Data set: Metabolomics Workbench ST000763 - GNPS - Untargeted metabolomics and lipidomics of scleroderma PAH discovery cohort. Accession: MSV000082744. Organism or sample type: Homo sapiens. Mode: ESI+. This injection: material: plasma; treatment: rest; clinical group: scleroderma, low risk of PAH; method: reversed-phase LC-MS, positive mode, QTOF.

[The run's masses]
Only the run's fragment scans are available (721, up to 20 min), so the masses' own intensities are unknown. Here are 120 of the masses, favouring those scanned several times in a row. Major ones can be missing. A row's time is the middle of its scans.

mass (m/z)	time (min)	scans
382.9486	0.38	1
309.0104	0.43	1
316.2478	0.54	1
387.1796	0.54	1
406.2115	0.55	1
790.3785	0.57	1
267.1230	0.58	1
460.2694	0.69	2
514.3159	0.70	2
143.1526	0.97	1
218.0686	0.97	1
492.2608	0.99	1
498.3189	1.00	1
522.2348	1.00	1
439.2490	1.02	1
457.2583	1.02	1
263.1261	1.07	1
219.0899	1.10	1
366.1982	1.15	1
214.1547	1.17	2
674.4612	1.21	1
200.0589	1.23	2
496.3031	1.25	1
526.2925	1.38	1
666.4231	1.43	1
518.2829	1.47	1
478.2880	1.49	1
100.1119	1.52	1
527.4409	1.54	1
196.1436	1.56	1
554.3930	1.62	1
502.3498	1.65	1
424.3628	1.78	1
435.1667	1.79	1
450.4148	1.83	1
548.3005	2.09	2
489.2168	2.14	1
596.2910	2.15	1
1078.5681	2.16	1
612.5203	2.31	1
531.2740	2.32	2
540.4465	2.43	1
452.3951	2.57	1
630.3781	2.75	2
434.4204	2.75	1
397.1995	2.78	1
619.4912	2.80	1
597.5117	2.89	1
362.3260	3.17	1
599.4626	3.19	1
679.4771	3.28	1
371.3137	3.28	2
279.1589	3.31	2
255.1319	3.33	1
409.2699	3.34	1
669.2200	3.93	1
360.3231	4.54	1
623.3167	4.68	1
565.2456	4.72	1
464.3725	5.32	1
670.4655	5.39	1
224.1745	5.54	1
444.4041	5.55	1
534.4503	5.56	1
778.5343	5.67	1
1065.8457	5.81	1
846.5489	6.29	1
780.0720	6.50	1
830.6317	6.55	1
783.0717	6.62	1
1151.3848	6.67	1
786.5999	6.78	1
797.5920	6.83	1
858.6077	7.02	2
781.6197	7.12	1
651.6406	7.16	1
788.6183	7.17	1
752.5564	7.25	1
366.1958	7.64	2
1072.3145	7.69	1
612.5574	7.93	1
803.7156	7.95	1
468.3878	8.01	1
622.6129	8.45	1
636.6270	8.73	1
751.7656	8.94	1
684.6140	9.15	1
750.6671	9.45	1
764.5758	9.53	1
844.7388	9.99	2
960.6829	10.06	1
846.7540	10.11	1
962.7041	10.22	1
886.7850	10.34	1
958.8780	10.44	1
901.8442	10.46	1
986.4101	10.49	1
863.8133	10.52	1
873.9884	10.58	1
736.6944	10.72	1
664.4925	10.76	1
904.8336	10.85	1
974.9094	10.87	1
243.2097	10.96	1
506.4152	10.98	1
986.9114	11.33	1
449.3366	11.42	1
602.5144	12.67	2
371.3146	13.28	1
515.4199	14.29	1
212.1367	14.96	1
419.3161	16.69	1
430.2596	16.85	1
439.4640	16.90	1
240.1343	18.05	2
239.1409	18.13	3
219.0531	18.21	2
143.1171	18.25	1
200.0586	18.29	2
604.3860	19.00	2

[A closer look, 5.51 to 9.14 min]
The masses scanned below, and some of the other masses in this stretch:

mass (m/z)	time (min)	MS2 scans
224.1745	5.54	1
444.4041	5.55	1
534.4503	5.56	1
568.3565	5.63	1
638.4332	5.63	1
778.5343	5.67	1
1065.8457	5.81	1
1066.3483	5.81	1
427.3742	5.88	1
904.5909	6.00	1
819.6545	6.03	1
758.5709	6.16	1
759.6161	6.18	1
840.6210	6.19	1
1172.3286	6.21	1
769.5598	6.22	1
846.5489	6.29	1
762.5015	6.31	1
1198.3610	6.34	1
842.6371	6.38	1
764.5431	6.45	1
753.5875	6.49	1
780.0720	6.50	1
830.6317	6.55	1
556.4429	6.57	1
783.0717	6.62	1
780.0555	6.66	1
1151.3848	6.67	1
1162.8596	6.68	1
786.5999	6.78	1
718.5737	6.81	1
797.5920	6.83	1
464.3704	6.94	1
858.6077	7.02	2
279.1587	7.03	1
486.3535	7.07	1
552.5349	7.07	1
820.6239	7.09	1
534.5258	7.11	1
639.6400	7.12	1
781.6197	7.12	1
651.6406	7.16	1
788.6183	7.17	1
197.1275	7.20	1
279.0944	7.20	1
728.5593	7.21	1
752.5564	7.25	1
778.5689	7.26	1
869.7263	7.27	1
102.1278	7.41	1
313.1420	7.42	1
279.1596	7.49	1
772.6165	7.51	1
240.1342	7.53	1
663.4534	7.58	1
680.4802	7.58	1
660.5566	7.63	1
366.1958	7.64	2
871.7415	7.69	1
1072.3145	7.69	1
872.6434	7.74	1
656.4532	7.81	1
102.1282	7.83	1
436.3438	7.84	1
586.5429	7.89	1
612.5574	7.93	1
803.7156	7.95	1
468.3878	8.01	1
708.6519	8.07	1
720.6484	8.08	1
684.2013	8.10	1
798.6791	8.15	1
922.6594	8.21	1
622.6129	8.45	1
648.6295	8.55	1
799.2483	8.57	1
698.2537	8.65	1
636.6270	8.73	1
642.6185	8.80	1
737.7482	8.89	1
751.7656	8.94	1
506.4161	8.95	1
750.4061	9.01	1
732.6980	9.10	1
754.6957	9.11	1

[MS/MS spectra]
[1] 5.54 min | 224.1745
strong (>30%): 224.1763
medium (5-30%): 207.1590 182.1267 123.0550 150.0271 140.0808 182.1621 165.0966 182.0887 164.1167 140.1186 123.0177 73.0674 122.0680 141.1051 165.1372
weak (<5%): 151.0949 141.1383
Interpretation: Neutral losses: C3H6 to 182.1267. By mass alone: 141.1383 C8H17N2+.

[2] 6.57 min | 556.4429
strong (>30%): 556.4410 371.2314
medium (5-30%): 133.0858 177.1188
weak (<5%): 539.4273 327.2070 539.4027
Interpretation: Best ion formula, uncertain: C28H62NO9+. This spectrum alone may not be enough to confirm it.

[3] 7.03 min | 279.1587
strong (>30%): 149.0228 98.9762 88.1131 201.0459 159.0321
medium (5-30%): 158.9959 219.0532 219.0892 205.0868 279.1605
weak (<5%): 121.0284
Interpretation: Likely calcium adduct ion: CaC10H27N2O4+.

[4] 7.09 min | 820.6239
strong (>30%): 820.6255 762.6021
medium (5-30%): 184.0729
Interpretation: Best ion formula, uncertain: C48H87NO7P+. A better scan would help confirm this.

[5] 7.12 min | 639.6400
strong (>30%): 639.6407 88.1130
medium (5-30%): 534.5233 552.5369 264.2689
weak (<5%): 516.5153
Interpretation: Formula candidates: C40H83N2O3+, score 0.52. Top candidate: [M+H]+ of C40H82N2O3. If C40H83N2O3+: assigned ions: 552.5369 C35H70NO3+, 264.2689 C18H34N+, 88.1130 C5H14N+.

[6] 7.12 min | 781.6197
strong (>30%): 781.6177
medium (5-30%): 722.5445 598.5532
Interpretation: Ion C43H87N2NaO6P+, likely [M+Na]+ of C43H87N2O6P; structure open. Likely class: Sphingolipids.
Assigned peaks: 722.5445: C40H78NNaO6P+ loss of C3H9N; 781.6177: C43H87N2NaO6P+ precursor

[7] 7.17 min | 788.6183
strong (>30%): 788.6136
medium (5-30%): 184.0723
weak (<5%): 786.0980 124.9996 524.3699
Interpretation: Ion C44H87NO8P+, likely [M+H]+ of C44H86NO8P; structure open.
Assigned peaks: 124.9996: C2H6O4P+; 184.0723: C5H15NO4P+; 524.3699: C26H55NO7P+; 788.6136: C44H87NO8P+ precursor

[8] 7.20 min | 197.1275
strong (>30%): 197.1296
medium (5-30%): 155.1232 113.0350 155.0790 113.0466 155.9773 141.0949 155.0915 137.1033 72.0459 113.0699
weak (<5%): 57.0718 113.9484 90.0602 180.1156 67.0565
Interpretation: Best ion formula, uncertain: C10H17N2O2+. This spectrum alone may not be enough to confirm it.

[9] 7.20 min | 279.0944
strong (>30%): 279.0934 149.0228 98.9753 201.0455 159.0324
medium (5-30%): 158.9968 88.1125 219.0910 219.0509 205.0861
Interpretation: Ion formula C18H16OP+; adduct and structure open. Some main peaks are unassigned, so the spectrum may be mixed.

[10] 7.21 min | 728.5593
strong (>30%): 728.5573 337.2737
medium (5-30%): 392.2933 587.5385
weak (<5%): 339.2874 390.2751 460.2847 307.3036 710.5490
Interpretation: A weak lead: PE O-36:3, C41H78NO7P, [M+H]+.
Assigned peaks: 337.2737: C21H37O3+; 339.2874: C21H39O3+; 390.2751: C20H41NO4P+; 460.2847: C23H43NO6P+; 587.5385: C39H71O3+; 710.5490: C41H77NO6P+ loss of H2O; 728.5573: C41H79NO7P+ precursor

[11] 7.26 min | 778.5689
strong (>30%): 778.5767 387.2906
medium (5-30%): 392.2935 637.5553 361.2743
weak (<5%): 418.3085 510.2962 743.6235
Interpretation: A weak lead: PE O-40:6, C45H80NO7P, [M+H]+.
Assigned peaks: 361.2743: C23H37O3+; 387.2906: C25H39O3+; 510.2962: C27H45NO6P+; 637.5553: C43H73O3+; 778.5767: C45H81NO7P+ precursor

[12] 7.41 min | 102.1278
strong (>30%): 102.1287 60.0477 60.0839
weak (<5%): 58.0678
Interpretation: Best ion formula, uncertain: C6H16N+.

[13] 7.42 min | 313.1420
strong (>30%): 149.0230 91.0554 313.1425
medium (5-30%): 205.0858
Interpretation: [M+H]+ of C19H20O4; a weak lead is Benzyl butyl phthalate, CCCCOC(=O)c1ccccc1C(=O)OCc1ccccc1 or something close to it. A better scan would help confirm this.
Assigned peaks: 149.0230: C8H5O3+; 205.0858: C12H13O3+; 313.1425: C19H21O4+ precursor

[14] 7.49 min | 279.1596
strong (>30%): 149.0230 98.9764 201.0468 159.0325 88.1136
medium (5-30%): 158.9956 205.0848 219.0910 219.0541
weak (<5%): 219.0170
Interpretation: Likely calcium adduct ion: CaC10H27N2O4+.

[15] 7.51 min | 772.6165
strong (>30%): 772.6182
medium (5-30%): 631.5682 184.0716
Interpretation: Ion formula C44H87NO7P+; adduct and structure open. Likely class: Glycerophospholipids.
Assigned peaks: 631.5682: C41H75O4+; 772.6182: C44H87NO7P+ precursor

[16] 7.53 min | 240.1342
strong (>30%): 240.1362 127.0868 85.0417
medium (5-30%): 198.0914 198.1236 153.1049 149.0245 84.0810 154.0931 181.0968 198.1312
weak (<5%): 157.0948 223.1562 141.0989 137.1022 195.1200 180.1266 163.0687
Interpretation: Neutral losses: C2H2O to 198.1236. By mass alone: 127.0868 C6H11N2O+, 84.0810 C5H10N+.

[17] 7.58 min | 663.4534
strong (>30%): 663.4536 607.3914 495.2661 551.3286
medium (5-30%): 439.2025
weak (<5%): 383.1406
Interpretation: Putatively Tris(2,4-di-tert-butylphenyl)phosphate (C42H63O4P, [M+H]+): CC(C)(C)c1ccc(OP(=O)(Oc2ccc(C(C)(C)C)cc2C(C)(C)C)Oc2ccc(C(C)(C)C)cc2C(C)(C)C)c(C(C)(C)C)c1.
Assigned peaks: 383.1406: C22H24O4P+; 439.2025: C26H32O4P+; 495.2661: C30H40O4P+; 551.3286: C34H48O4P+; 607.3914: C38H56O4P+ loss of C4H8; 663.4536: C42H64O4P+ precursor

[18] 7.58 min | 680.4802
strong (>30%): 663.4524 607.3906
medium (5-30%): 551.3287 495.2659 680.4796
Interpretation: Appears at about the same time as scan 17, and together they fit one molecule, C42H63O4P, as [M+H]+ there and [M+NH4]+ here. Likely Tris(2,4-di-tert-butylphenyl)phosphate, CC(C)(C)c1ccc(OP(=O)(Oc2ccc(C(C)(C)C)cc2C(C)(C)C)Oc2ccc(C(C)(C)C)cc2C(C)(C)C)c(C(C)(C)C)c1 (C42H63O4P, [M+NH4]+). Likely class: Organic phosphoric acids and derivatives.
Assigned peaks: 495.2659: C30H40O4P+; 551.3287: C34H48O4P+; 607.3906: C38H56O4P+ loss of C4H11N; 663.4524: C42H64O4P+ loss of NH3; 680.4796: C42H67NO4P+ precursor
Candidates for C42H63O4P [M+NH4]+, with the chance of each: Tris(2,4-di-tert-butylphenyl)phosphate, CC(C)(C)c1ccc(OP(=O)(Oc2ccc(C(C)(C)C)cc2C(C)(C)C)Oc2ccc(C(C)(C)C)cc2C(C)(C)C)c(C(C)(C)C)c1 73%; tris(3,5-ditert-butylphenyl) phosphate, CC(C)(C)c1cc(OP(=O)(Oc2cc(C(C)(C)C)cc(C(C)(C)C)c2)Oc2cc(C(C)(C)C)cc(C(C)(C)C)c2)cc(C(C)(C)C)c1 4%; something else 23%

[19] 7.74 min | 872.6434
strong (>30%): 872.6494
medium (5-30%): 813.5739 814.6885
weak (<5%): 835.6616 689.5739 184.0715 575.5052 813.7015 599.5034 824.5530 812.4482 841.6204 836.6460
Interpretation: [M+Na]+ of PC O-42:5, C50H92NO7P.
Assigned peaks: 575.5052: C37H67O4+; 813.5739: C47H83NaO7P+ loss of C3H9N; 835.6616: C50H92O7P+ loss of NNa; 872.6494: C50H92NNaO7P+ precursor

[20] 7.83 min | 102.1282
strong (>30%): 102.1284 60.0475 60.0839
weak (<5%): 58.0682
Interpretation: Best ion formula, uncertain: C6H16N+.

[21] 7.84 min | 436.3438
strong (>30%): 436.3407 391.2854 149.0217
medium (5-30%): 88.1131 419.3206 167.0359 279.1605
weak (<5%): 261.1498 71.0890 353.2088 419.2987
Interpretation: Best ion formula, uncertain: C26H46NO4+. A better scan would help confirm this.

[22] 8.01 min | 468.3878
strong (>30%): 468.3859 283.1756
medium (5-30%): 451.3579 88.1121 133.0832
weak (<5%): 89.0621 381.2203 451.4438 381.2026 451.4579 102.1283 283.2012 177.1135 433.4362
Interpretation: By mass alone: 102.1283 C6H16N+, 88.1121 C5H14N+.

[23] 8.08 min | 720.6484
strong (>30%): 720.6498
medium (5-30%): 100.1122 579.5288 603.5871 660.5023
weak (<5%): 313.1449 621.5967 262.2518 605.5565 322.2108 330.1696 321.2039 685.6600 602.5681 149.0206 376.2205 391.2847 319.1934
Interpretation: Best ion formula, uncertain: C45H86NO5+.
Assigned peaks: 100.1122: C6H14N+; 262.2518: C18H32N+; 391.2847: C24H39O4+; 603.5871: C44H75+; 605.5565: C42H71NO+•; 621.5967: C44H77O+; 720.6498: C45H86NO5+ precursor
Candidates for C45H85NO5 [M+H]+, with the chance of each: CCCCCCCCC=CCCCCCCCC(=O)OCC(COCCN(CC)CC)OC(=O)CCCCCCCC=CCCCCCCCC 25%; something else 75%

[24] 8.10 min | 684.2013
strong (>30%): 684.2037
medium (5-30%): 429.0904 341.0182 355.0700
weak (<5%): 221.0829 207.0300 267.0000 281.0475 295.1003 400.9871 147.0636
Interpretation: Reads as siloxane background ion.

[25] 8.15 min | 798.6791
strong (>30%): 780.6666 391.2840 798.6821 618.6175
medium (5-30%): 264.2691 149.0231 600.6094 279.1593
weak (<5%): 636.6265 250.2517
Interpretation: Ion C47H92NO8+, likely [M+H]+ of C47H91NO8; structure open.
Assigned peaks: 149.0231: C8H5O3+; 250.2517: C17H32N+; 264.2691: C18H34N+; 279.1593: C16H23O4+; 391.2840: C24H39O4+; 600.6094: C41H78NO+; 618.6175: C41H80NO2+; 636.6265: C41H82NO3+; 780.6666: C47H90NO7+ loss of H2O; 798.6821: C47H92NO8+ precursor

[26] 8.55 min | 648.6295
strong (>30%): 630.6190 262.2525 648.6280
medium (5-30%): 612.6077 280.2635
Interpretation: Ion C42H82NO3+, likely [M+H]+ of C42H81NO3; structure open.
Assigned peaks: 262.2525: C18H32N+; 280.2635: C18H34NO+; 612.6077: C42H78NO+ loss of 2 H2O; 630.6190: C42H80NO2+ loss of H2O; 648.6280: C42H82NO3+ precursor

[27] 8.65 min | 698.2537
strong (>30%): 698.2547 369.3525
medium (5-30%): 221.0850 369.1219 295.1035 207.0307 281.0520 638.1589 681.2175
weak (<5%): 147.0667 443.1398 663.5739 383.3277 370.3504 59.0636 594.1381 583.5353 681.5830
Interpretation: Reads as siloxane background ion.

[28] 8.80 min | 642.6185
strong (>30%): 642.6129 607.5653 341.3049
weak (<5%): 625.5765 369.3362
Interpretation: Best ion formula, uncertain: C41H81NNaO2+. This ion alone may not settle the call.

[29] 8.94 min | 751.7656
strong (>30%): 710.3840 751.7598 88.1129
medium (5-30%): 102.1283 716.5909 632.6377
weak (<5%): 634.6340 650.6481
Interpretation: By mass alone: 102.1283 C6H16N+, 88.1129 C5H14N+.

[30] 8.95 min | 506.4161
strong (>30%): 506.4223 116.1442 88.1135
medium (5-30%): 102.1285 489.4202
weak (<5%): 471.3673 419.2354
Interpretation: By mass alone: 116.1442 C7H18N+, 102.1285 C6H16N+.

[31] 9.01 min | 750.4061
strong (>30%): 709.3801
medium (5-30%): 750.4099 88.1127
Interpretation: By mass alone: 88.1127 C5H14N+. Formula candidates: C39H60NO13+, score 0.11.

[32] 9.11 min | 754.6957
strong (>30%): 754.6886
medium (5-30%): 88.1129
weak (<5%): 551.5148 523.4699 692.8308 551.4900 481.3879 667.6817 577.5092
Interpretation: Ion formula C46H92NO6+; adduct and structure open.
Assigned peaks: 523.4699: C33H63O4+; 754.6886: C46H92NO6+ precursor

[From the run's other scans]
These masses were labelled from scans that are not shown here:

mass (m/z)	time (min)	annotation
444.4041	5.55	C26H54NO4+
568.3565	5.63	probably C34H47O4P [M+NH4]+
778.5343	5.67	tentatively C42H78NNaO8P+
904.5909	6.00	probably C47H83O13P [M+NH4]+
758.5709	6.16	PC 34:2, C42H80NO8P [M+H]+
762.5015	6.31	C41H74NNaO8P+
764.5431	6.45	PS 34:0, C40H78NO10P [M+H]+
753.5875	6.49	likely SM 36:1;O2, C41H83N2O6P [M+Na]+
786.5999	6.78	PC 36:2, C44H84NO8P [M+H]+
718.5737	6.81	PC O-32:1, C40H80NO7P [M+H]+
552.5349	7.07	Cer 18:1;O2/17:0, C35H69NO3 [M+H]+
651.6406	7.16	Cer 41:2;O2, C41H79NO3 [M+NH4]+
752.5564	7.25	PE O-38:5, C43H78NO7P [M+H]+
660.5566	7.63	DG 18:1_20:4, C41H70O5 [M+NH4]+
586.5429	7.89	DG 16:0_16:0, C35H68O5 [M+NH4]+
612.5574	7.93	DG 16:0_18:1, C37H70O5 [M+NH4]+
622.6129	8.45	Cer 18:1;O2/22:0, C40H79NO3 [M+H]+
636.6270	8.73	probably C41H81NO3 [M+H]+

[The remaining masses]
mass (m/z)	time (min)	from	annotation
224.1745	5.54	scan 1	no label
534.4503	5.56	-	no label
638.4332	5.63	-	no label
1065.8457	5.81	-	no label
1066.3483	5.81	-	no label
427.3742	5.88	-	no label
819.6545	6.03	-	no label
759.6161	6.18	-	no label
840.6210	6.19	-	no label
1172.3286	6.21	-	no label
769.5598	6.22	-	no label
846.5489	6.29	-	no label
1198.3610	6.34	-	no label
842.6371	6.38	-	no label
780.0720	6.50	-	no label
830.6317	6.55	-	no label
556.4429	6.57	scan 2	tentatively C28H62NO9+
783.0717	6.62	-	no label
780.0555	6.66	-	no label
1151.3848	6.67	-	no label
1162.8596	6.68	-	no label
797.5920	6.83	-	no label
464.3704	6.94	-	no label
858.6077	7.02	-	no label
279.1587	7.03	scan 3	probably a calcium adduct ion
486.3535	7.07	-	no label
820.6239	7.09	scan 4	tentatively C48H87NO7P+
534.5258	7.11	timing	probably [M+H-H2O]+ of the molecule that gives 552.5349 (Cer 18:1;O2/17:0)
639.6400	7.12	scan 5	no label
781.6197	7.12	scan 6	probably C43H87N2O6P [M+Na]+
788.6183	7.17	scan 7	probably C44H86NO8P [M+H]+
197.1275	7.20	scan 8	tentatively C10H17N2O2+
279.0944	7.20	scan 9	probably C18H16OP+ (the spectrum may be mixed)
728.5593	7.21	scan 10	tentatively PE O-36:3, C41H78NO7P [M+H]+
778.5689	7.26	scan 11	tentatively PE O-40:6, C45H80NO7P [M+H]+
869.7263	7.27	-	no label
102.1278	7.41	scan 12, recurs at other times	tentatively C6H16N+ (perhaps background, or a peak's tail)
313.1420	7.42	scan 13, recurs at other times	tentatively Benzyl butyl phthalate or an isomer, C19H20O4 [M+H]+, usually a lab contaminant (perhaps background, or a peak's tail)
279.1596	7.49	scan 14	probably a calcium adduct ion
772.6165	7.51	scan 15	C44H87NO7P+
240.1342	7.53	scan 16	no label
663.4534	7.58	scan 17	putatively Tris(2,4-di-tert-butylphenyl)phosphate, C42H63O4P [M+H]+, usually a lab contaminant
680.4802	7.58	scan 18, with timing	probably [M+NH4]+ of the molecule that gives 663.4534 (putatively Tris(2,4-di-tert-butylphenyl)phosphate), usually a lab contaminant
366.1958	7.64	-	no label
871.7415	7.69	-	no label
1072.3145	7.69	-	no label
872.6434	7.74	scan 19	PC O-42:5, C50H92NO7P [M+Na]+
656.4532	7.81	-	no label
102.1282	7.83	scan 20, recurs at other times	tentatively C6H16N+ (perhaps background, or a peak's tail)
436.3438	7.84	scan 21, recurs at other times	tentatively C26H46NO4+ (perhaps background, or a peak's tail)
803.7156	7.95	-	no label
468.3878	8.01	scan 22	no label
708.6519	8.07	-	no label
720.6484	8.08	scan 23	tentatively C45H86NO5+
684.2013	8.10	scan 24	probably a siloxane background ion
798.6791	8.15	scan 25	probably C47H91NO8 [M+H]+
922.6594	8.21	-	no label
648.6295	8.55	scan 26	probably C42H81NO3 [M+H]+
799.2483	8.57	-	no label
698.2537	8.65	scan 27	probably a siloxane background ion
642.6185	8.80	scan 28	tentatively C41H81NNaO2+
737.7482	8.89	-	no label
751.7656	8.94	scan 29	no label
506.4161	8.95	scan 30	no label
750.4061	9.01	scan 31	no label
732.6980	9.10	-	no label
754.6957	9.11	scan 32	C46H92NO6+

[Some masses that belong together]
- At 7.07 min, 2 masses probably come from one molecule, Cer 18:1;O2/17:0 (C35H69NO3): 552.5349 [M+H]+ and 534.5258 [M+H-H2O]+.
- At 7.58 min, 2 masses probably come from one molecule, putatively Tris(2,4-di-tert-butylphenyl)phosphate (C42H63O4P), usually a lab contaminant: 663.4534 [M+H]+ and 680.4802 [M+NH4]+.